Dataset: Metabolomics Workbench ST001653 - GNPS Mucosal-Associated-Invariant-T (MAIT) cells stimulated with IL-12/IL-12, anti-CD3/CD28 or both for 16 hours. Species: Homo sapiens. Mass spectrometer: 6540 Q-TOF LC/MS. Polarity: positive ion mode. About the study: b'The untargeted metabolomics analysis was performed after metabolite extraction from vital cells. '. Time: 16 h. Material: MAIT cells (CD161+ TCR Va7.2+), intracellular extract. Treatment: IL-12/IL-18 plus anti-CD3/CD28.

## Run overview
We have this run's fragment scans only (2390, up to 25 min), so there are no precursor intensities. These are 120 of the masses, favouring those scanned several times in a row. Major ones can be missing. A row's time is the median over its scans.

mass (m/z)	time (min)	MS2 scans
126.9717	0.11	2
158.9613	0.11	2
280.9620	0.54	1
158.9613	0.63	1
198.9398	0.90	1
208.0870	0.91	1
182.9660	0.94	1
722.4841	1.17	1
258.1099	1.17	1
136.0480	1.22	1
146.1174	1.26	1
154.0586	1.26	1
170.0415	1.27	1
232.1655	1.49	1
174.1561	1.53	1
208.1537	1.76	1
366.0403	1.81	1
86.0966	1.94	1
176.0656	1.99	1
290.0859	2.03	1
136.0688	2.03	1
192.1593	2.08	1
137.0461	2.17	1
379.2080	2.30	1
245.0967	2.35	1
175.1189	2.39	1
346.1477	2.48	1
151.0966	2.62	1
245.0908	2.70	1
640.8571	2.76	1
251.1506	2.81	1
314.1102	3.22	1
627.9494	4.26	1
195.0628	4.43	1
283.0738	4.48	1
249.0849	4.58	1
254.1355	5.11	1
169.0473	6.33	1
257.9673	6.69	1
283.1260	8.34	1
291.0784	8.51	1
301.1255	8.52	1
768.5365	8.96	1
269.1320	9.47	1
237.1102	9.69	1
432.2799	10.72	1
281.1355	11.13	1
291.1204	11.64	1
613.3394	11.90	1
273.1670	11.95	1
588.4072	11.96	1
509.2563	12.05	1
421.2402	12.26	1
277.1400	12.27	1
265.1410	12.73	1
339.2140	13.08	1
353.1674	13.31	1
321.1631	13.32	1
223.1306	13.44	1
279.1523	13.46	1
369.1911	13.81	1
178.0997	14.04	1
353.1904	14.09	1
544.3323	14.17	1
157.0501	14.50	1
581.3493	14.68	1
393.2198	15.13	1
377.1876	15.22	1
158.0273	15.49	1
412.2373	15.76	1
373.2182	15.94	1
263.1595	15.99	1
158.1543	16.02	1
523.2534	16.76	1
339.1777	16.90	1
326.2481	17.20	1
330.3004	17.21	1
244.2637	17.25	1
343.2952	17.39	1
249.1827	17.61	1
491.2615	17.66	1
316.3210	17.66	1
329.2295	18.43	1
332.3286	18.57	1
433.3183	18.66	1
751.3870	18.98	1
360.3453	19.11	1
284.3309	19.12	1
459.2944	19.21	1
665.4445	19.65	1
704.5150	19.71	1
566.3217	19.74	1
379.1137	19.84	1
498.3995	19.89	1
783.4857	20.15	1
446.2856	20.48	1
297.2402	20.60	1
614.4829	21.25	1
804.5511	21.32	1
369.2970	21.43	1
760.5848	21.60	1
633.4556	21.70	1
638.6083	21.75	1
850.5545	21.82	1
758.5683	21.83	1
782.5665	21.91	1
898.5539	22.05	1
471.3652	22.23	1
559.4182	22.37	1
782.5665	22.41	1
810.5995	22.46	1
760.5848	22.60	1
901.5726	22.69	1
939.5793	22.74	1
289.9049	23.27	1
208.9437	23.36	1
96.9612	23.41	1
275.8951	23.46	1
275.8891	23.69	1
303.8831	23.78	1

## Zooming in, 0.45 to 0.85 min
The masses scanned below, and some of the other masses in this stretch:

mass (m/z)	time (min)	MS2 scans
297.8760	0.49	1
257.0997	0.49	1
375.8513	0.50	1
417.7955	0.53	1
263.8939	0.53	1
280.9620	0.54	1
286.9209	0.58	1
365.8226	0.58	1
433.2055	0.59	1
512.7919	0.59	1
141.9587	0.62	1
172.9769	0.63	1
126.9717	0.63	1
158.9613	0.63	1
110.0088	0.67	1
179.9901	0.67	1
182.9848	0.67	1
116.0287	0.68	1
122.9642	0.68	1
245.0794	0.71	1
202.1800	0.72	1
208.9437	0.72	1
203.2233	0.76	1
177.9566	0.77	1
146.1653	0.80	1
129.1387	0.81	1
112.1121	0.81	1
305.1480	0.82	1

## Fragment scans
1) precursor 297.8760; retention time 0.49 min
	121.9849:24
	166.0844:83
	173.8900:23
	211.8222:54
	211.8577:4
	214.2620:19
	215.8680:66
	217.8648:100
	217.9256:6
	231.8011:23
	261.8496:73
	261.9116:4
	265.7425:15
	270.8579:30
Likely inorganic or metal-containing ion.

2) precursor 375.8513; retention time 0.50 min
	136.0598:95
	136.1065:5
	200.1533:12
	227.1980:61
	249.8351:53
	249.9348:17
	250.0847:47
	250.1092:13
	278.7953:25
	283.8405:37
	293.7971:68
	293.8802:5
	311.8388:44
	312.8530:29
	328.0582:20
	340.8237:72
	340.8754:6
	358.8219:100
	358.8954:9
Likely inorganic or metal-containing ion.

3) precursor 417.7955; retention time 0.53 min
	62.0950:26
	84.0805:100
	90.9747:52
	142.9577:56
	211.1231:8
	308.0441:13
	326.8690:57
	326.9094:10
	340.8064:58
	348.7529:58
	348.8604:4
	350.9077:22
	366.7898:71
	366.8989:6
Likely inorganic or metal-containing ion.

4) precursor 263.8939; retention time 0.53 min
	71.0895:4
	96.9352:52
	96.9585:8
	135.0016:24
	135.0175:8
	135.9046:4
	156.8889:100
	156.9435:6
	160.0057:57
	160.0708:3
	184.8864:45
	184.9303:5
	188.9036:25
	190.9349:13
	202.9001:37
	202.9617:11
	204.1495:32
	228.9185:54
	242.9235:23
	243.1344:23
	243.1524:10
Likely inorganic or metal-containing ion.

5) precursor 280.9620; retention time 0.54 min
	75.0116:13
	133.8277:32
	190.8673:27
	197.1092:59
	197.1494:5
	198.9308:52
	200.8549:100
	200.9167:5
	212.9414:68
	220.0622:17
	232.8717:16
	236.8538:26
Likely inorganic or metal-containing ion.

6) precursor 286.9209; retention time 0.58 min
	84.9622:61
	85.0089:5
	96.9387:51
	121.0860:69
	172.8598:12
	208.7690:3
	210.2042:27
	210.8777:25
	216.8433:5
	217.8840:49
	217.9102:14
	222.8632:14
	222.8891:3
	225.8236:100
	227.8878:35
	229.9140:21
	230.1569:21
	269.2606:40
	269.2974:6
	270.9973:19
Likely inorganic or metal-containing ion.

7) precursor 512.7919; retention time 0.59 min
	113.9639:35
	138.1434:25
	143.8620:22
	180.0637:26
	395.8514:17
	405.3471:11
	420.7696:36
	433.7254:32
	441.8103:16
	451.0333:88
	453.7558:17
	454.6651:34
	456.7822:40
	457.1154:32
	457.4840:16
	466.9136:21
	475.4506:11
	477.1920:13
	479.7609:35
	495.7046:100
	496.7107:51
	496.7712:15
Likely inorganic or metal-containing ion.

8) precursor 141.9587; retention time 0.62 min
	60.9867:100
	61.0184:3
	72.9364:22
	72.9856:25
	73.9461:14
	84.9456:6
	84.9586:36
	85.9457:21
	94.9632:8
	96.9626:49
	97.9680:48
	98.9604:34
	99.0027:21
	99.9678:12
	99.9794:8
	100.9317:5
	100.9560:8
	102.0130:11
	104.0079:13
Likely inorganic or metal-containing ion.

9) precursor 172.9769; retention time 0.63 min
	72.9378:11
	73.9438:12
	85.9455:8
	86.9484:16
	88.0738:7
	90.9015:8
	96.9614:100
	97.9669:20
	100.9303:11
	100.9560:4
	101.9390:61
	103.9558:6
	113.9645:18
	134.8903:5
Likely inorganic or metal-containing ion.

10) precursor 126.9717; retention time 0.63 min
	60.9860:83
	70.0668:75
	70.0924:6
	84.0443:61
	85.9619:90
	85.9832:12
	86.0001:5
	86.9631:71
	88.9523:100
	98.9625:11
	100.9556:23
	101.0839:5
Likely inorganic or metal-containing ion.

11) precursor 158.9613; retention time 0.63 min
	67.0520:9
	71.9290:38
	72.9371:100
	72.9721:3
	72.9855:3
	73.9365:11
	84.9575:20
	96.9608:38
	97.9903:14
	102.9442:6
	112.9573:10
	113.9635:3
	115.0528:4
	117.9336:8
Likely salt cluster ion.

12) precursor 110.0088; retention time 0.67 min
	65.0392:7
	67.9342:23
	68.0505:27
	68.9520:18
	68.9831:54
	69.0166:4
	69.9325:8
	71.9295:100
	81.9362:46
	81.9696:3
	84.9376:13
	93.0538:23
Likely inorganic or metal-containing ion.

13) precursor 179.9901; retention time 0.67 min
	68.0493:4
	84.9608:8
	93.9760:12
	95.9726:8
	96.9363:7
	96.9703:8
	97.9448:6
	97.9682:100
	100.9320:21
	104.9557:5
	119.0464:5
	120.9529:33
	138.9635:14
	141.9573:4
Likely inorganic or metal-containing ion.

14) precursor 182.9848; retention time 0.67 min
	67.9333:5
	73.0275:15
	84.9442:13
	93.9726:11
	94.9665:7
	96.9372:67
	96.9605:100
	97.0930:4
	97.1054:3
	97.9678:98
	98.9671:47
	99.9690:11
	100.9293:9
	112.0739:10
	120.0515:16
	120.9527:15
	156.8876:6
Likely inorganic or metal-containing ion.

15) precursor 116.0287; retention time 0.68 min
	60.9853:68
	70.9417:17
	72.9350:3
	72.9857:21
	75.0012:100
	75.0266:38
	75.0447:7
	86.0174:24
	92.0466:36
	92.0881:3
Neutral losses: CH2O to 86.0174.

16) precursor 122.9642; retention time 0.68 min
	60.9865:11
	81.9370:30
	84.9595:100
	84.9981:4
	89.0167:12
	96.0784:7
Likely inorganic or metal-containing ion.

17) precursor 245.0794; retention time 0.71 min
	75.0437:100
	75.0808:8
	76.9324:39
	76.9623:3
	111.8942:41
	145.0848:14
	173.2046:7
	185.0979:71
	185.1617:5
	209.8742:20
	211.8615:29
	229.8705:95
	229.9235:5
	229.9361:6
Fragments with one fitting formula: 75.0808 C4H11O+, 75.0437 C3H7O2+.

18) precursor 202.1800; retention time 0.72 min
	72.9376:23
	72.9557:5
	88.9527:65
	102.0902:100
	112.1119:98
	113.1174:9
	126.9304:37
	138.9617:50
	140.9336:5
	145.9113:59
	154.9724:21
C11H24NO2+; most likely C11H23NO2 as [M+H]+. No structure assigned. Much of the strong signal is not assigned to this ion.

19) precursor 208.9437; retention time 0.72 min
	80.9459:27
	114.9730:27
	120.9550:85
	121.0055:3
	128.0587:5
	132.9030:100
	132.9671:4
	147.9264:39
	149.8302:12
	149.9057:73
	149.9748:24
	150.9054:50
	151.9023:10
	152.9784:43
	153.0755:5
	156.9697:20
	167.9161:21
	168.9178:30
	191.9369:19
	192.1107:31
Likely inorganic or metal-containing ion.

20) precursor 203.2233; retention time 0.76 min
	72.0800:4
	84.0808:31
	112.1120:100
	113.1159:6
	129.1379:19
Likely Spermine, NCCCNCCCCNCCCN (C10H26N4, [M+H]+). Much of the strong signal is not assigned to this ion.

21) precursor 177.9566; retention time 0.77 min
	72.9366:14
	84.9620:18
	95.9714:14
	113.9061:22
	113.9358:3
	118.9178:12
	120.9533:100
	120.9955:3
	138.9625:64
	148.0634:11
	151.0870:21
Likely inorganic or metal-containing ion.

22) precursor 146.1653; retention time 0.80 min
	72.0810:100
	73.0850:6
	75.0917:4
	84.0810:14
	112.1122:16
Fragment formulas: 75.0917 C3H11N2+, 72.0810 C4H10N+. [M+H]+, C7H19N3, NCCCCNCCCN, spermidine [level 2]. (Organonitrogen compounds)

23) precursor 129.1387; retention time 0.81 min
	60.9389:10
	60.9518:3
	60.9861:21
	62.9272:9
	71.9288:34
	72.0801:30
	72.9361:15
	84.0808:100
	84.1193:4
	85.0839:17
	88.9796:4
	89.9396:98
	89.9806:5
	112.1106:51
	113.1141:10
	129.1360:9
Neutral losses: C2H7N to 84.0808. Composition C7H17N2+; not identified further. Possibly formed in the source. Much of the strong signal is not assigned to this ion.

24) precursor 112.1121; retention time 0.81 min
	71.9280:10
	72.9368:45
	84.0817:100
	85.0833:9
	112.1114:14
Composition C7H14N+; not identified further. This ion alone may not settle the call.

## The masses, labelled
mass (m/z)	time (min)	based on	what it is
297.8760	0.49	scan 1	probably an inorganic or metal-containing ion
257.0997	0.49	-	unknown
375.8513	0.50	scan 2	probably an inorganic or metal-containing ion
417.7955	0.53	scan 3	probably an inorganic or metal-containing ion
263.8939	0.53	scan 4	probably an inorganic or metal-containing ion
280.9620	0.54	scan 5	probably an inorganic or metal-containing ion
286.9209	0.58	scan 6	probably an inorganic or metal-containing ion
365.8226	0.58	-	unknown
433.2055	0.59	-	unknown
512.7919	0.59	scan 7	probably an inorganic or metal-containing ion
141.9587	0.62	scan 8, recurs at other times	probably an inorganic or metal-containing ion (perhaps background, or a peak's tail)
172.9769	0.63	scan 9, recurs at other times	probably an inorganic or metal-containing ion (perhaps background, or a peak's tail)
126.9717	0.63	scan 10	probably an inorganic or metal-containing ion
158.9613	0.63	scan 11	probably a salt cluster ion
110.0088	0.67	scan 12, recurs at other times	probably an inorganic or metal-containing ion (perhaps background, or a peak's tail)
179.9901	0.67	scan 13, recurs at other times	probably an inorganic or metal-containing ion (perhaps background, or a peak's tail)
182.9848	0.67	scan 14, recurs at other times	probably an inorganic or metal-containing ion (perhaps background, or a peak's tail)
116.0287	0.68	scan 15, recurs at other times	unknown (perhaps background, or a peak's tail)
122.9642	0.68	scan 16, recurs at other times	probably an inorganic or metal-containing ion (perhaps background, or a peak's tail)
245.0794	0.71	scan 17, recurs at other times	unknown (perhaps background, or a peak's tail)
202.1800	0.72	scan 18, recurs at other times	probably C11H23NO2 [M+H]+ (the spectrum may be mixed) (perhaps background, or a peak's tail)
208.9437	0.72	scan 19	probably an inorganic or metal-containing ion
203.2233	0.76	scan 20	likely Spermine, C10H26N4 [M+H]+ (the spectrum may be mixed)
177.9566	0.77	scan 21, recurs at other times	probably an inorganic or metal-containing ion (perhaps background, or a peak's tail)
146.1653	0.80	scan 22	putatively spermidine, C7H19N3 [M+H]+
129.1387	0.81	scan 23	probably C7H17N2+ (the spectrum may be mixed)
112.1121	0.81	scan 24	probably C7H14N+
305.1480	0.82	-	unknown